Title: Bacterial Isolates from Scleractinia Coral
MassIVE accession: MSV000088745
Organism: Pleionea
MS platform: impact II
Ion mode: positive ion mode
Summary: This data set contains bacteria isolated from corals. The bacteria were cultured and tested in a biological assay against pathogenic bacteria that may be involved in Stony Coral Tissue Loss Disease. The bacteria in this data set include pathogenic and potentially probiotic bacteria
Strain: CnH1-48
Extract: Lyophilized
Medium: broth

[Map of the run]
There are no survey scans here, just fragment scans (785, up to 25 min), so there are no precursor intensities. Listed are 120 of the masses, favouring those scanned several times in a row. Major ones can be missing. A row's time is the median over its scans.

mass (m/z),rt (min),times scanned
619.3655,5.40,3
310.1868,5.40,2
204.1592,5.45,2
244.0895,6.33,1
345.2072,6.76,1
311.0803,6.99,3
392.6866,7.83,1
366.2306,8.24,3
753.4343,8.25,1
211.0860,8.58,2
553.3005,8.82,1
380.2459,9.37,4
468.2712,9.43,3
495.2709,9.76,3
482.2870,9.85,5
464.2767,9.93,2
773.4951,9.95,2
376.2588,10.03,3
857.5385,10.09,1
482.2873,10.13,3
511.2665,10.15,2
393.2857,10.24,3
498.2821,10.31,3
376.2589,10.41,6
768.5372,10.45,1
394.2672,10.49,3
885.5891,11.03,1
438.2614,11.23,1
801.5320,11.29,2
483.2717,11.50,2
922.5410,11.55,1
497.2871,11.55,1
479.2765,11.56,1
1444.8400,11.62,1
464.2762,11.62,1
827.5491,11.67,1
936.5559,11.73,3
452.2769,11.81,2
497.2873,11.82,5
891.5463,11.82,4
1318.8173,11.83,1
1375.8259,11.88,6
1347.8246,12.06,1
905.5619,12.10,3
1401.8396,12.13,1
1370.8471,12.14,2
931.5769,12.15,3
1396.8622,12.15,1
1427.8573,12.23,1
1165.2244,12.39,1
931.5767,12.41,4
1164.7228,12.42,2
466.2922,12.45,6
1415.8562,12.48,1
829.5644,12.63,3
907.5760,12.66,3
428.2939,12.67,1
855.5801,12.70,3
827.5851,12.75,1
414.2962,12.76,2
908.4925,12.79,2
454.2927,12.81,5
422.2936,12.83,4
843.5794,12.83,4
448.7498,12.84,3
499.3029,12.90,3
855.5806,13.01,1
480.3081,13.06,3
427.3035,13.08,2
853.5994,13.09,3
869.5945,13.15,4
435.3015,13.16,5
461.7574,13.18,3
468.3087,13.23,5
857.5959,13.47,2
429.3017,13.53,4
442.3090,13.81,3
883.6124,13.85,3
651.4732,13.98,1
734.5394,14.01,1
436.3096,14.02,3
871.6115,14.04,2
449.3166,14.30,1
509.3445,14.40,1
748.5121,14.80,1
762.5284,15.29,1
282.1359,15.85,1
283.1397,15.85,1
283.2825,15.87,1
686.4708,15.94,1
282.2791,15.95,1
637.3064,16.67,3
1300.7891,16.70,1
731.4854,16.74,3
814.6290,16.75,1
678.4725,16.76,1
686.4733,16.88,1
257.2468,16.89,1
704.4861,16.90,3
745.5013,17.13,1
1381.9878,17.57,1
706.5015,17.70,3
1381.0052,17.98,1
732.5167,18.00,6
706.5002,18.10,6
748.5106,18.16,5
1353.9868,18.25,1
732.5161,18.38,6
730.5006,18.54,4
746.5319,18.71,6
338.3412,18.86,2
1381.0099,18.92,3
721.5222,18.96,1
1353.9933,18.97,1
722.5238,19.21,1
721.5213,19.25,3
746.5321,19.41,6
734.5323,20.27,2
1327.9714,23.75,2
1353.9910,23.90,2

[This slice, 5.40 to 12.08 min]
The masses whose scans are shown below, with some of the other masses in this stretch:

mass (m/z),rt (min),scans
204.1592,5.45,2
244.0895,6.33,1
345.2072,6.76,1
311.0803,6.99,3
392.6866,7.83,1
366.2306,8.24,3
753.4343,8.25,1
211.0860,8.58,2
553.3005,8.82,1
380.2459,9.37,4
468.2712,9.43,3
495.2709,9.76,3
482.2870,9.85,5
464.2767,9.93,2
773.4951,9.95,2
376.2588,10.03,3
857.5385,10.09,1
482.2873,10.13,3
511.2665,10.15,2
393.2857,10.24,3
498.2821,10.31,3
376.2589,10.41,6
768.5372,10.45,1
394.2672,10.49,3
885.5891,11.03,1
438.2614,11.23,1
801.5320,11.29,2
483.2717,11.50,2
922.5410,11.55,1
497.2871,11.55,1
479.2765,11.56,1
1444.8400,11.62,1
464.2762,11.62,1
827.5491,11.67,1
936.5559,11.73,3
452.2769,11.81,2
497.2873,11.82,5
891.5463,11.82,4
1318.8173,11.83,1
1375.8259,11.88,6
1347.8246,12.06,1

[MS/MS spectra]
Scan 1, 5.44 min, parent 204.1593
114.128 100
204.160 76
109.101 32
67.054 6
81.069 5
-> Assigned ions: 114.128 C7H16N+, 109.101 C8H13+. Ion C10H22NO3+, likely [M+H]+ of C10H21NO3; structure open. Confidence 0.98.
Structure candidates for C10H21NO3 [M+H]+, most likely first:
CCCCCCC(N)C(O)C(=O)OC (in silico): 11%
other: 89%

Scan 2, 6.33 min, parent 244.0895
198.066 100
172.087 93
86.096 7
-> Likely lumichrome, Cc1cc2nc3[nH]c(=O)[nH]c(=O)c3nc2cc1C or a close isomer (C12H10N4O2, [M+H]+). What was isolated is the M+1 isotope of that ion. Confidence 0.70.

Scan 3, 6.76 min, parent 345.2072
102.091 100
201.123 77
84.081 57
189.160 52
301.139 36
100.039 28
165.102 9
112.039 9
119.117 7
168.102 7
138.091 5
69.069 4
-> Low-mass fragments fit 119.117 C5H15N2O+, 112.039 C5H6NO2+, 102.091 C5H12NO+, 100.039 C4H6NO2+, 84.081 C5H10N+. Often a marker: 84.081 (lysine or pipecolate immonium); isomers are possible.

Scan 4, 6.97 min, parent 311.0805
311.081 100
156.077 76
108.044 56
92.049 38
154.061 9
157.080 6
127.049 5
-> Peaks explained: 156.077 C6H10N3O2+, 154.061 C6H8N3O2+, 108.044 C6H6NO+, 92.049 C6H6N+. Tentative: Sulfadimethoxine (C12H14N4O4S, [M+H]+), COc1cc(NS(=O)(=O)c2ccc(N)cc2)nc(OC)n1, or a close isomer.

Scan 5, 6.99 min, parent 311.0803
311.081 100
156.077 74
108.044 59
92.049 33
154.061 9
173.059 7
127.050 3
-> Assigned ions: 156.077 C6H10N3O2+, 108.044 C6H6NO+. [M+H]+ of Sulfadimethoxine (C12H14N4O4S); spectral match. O(C)c1nc(NS(=O)(=O)c2ccc(N)cc2)cc(OC)n1 A positional isomer or stereoisomer could give the same spectrum.

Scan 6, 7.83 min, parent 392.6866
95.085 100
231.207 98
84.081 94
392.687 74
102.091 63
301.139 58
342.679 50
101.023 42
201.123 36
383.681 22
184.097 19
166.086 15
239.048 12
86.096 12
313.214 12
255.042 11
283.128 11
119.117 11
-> Low-mass fragments fit 102.091 C5H12NO+, 101.023 C4H5O3+, 95.085 C7H11+, 86.096 C5H12N+, 84.081 C5H10N+. Often a marker: 84.081 (lysine or pipecolate immonium); isomers are possible.

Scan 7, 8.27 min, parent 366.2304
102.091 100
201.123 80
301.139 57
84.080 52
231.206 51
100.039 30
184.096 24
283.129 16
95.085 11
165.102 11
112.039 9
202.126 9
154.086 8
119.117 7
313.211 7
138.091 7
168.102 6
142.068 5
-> Low-mass fragments fit 165.102 C9H13N2O+, 102.091 C5H12NO+, 100.039 C4H6NO2+, 95.085 C7H11+, 84.080 C5H10N+. Often a marker: 84.080 (lysine or pipecolate immonium); isomers are possible.

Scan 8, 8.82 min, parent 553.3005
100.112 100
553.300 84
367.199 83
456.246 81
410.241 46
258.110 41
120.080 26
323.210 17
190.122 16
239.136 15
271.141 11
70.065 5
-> Low-mass fragments fit 120.080 C8H10N+, 100.112 C6H14N+. Often a marker: 120.080 (phenylalanine immonium); isomers are possible.

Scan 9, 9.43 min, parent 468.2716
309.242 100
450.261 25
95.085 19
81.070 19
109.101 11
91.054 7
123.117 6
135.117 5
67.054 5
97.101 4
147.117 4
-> Mass differences fit H2O to 450.261. Peaks explained: 450.261 C21H41NO7P+, 309.242 C19H33O3+. Tentatively the lipid LPE 16:1;O (C21H42NO8P, [M+H]+). Confidence 0.61.

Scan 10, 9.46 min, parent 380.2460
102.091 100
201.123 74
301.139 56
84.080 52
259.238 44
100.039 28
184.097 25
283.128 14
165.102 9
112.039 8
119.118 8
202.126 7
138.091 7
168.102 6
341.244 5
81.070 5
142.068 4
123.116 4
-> Low-mass fragments fit 165.102 C9H13N2O+, 112.039 C5H6NO2+, 102.091 C5H12NO+, 100.039 C4H6NO2+, 84.080 C5H10N+. Often a marker: 84.080 (lysine or pipecolate immonium); isomers are possible.

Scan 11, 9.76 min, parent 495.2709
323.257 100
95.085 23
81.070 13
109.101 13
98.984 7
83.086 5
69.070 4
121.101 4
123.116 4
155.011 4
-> Assigned product ions: 323.257 C20H35O3+, 95.085 C7H11+, 81.070 C6H9+. Tentatively the lipid LPG 17:2 (C23H43O9P, [M+H]+). Confidence 0.60.

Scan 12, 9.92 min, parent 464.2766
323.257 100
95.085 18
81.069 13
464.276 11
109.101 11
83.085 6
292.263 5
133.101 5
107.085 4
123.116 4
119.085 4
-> Assigned ions: 323.257 C20H35O3+, 292.263 C19H34NO+, 109.101 C8H13+, 95.085 C7H11+, 83.085 C6H11+, 81.069 C6H9+. Lipid: LPE 17:2 (C22H42NO7P, [M+H]+). The chain is known only by its carbons and double bonds.

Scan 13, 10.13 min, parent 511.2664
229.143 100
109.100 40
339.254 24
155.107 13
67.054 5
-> Low-mass fragments fit 109.100 C8H13+, 67.054 C5H7+.

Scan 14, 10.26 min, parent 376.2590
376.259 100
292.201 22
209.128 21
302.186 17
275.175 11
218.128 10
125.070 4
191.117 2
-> Assigned product ions: 302.186 C17H24N3O2+, 292.201 C16H26N3O2+, 275.175 C16H23N2O2+, 218.128 C12H16N3O+, 209.128 C11H17N2O2+, 125.070 C6H9N2O+. Ion formula C21H34N3O3+; adduct and structure open. Confidence 0.94.

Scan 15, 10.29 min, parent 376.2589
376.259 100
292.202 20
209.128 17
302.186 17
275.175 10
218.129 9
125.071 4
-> Peaks explained: 302.186 C17H24N3O2+, 292.202 C16H26N3O2+, 209.128 C11H17N2O2+. Ion formula C21H34N3O3+; adduct and structure open. Confidence 0.94.

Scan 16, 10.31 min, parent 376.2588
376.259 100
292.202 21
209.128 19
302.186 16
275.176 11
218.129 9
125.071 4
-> Assigned ions: 302.186 C17H24N3O2+, 275.176 C16H23N2O2+, 218.129 C12H16N3O+, 209.128 C11H17N2O2+, 125.071 C6H9N2O+. Ion formula C21H34N3O3+; adduct and structure open. Confidence 0.94. Class: Benzene and substituted derivatives.

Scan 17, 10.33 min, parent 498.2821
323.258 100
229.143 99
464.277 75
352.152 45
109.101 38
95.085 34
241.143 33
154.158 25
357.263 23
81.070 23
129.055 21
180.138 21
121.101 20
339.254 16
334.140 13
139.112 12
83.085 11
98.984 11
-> Mass differences fit C2H8NO4P to 357.263. Low-mass fragments fit 154.158 C10H20N+, 129.055 C6H9O3+, 109.101 C8H13+, 95.085 C7H11+, 81.070 C6H9+. Candidate ion formulas, none certain: C27H41NNaO6+ 0.13.

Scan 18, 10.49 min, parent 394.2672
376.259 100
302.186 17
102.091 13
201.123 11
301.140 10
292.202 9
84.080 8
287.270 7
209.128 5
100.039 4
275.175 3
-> Low-mass fragments fit 102.091 C5H12NO+, 84.080 C5H10N+.

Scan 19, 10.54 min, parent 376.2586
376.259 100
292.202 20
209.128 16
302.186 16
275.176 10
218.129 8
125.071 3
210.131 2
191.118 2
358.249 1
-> Assigned ions: 302.186 C17H24N3O2+, 292.202 C16H26N3O2+, 275.176 C16H23N2O2+, 209.128 C11H17N2O2+. Ion formula C21H34N3O3+; adduct and structure open. Confidence 0.94.

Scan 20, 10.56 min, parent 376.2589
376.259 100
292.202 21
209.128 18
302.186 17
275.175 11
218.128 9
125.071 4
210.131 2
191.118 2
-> Assigned product ions: 302.186 C17H24N3O2+, 292.202 C16H26N3O2+, 209.128 C11H17N2O2+. Ion formula C21H34N3O3+; adduct and structure open. Confidence 0.94.

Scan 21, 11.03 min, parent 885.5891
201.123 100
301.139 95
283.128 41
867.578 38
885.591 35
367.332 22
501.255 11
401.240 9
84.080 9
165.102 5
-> Mass differences fit H2O to 867.578. Low-mass fragments fit 165.102 C9H13N2O+, 84.080 C5H10N+.

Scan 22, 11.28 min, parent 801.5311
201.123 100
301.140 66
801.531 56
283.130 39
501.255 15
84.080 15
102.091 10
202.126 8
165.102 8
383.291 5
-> Assigned ions: 283.130 C14H15N6O+, 201.123 C9H17N2O3+, 165.102 C9H13N2O+, 102.091 C5H12NO+, 84.080 C5H10N+. Ion formula probably C39H73N6O11+. Confidence 0.53.

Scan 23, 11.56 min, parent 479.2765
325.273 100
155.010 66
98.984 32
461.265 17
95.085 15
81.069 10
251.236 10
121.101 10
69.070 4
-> Mass differences fit H2O to 461.265. Peaks explained: 325.273 C20H37O3+, 155.010 C3H8O5P+, 98.984 H4O4P+. Ion formula probably C23H44O8P+. Confidence 0.81.

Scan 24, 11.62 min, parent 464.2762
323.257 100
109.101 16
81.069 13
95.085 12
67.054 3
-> Fragment formulas: 323.257 C20H35O3+, 109.101 C8H13+, 81.069 C6H9+. Lipid: LPE 17:2 (C22H42NO7P, [M+H]+).

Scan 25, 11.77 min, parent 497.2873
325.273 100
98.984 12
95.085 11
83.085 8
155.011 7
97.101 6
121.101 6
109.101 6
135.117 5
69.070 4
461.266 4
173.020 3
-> Assigned ions: 325.273 C20H37O3+, 98.984 H4O4P+, 95.085 C7H11+. Ion C23H46O9P+, likely [M+H]+ of C23H45O9P; structure open. Confidence 0.99.

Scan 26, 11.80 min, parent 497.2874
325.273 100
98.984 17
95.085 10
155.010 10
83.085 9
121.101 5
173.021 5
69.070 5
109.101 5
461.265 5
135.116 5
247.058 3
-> Fragments: 325.273 C20H37O3+, 155.010 C3H8O5P+, 121.101 C9H13+, 98.984 H4O4P+, 95.085 C7H11+, 83.085 C6H11+. Ion C23H46O9P+, likely [M+H]+ of C23H45O9P; structure open. Confidence 0.98.

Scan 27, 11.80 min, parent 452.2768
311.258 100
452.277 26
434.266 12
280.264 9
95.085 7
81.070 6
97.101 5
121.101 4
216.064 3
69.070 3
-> Assigned ions: 434.266 C21H41NO6P+, 311.258 C19H35O3+. Fragments are those of a lysophosphatidylethanolamine. Mass fits LPE 16:1, C21H42NO7P, as [M+H]+.

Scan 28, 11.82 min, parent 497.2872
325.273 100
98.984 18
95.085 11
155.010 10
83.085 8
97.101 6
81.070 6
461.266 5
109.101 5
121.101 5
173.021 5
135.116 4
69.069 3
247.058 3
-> Ion C23H46O9P+, likely [M+H]+ of C23H45O9P; structure open. Confidence 0.99. Class: Glycerophospholipids.

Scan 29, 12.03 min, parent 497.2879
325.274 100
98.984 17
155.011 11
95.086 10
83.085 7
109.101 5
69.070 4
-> Assigned product ions: 325.274 C20H37O3+, 155.011 C3H8O5P+, 98.984 H4O4P+. Ion C23H46O9P+, likely [M+H]+ of C23H45O9P; structure open. Confidence 0.97.

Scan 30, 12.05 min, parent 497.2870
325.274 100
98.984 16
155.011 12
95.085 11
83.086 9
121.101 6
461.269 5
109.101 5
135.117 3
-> Assigned product ions: 325.274 C20H37O3+, 98.984 H4O4P+. Ion C23H46O9P+, likely [M+H]+ of C23H45O9P; structure open. Confidence 0.98.

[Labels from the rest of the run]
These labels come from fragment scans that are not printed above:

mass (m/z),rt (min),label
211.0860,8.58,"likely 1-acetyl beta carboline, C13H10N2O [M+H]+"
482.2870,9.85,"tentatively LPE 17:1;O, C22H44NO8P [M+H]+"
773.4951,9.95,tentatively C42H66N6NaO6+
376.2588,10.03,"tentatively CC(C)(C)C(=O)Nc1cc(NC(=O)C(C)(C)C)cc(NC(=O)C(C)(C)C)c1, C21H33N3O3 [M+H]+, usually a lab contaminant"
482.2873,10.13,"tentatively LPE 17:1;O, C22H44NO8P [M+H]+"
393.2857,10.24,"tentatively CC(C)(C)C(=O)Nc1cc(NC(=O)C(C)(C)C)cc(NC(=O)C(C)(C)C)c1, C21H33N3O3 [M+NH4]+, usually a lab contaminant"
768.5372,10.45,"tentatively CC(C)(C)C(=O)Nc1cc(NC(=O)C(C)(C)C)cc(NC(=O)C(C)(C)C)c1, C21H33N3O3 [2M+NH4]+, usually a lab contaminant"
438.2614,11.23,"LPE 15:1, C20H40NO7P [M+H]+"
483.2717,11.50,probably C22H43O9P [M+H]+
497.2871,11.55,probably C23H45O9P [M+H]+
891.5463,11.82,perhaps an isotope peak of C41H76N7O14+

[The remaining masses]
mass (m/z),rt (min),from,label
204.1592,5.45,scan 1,probably C10H21NO3 [M+H]+
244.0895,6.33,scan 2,perhaps an isotope peak of C12H11N4O2+
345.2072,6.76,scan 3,unassigned
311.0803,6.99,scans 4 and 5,"putatively Sulfadimethoxine, C12H14N4O4S [M+H]+, often an added standard"
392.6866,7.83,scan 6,unassigned
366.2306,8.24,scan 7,unassigned
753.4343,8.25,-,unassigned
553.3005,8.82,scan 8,unassigned
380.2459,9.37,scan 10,unassigned
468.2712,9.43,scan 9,"tentatively LPE 16:1;O, C21H42NO8P [M+H]+"
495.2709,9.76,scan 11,"tentatively LPG 17:2, C23H43O9P [M+H]+"
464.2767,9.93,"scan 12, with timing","LPE 17:2, C22H42NO7P [M+H]+, though it may just be [M+H-H2O]+ of the molecule that gives 482.2870 (tentatively LPE 17:1;O)"
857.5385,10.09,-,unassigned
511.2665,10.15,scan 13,unassigned
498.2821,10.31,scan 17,unassigned
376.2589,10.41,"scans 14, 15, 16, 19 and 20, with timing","probably [M+H]+ of the molecule that gives 768.5372 (C21H33N3O3), usually a lab contaminant"
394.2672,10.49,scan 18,unassigned
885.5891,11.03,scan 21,unassigned
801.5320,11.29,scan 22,tentatively C39H73N6O11+
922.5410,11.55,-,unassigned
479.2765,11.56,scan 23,tentatively C23H44O8P+
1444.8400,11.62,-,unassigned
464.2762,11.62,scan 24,"LPE 17:2, C22H42NO7P [M+H]+"
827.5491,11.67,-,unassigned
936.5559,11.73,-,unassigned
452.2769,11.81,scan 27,"LPE 16:1, C21H42NO7P [M+H]+"
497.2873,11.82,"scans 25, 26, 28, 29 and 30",probably C23H45O9P [M+H]+
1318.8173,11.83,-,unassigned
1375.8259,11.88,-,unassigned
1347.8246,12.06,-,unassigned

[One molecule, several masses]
- At 10.45 min, 2 masses probably come from one molecule, tentatively CC(C)(C)C(=O)Nc1cc(NC(=O)C(C)(C)C)cc(NC(=O)C(C)(C)C)c1 (C21H33N3O3), usually a lab contaminant: 768.5372 [2M+NH4]+ and 376.2589 [M+H]+.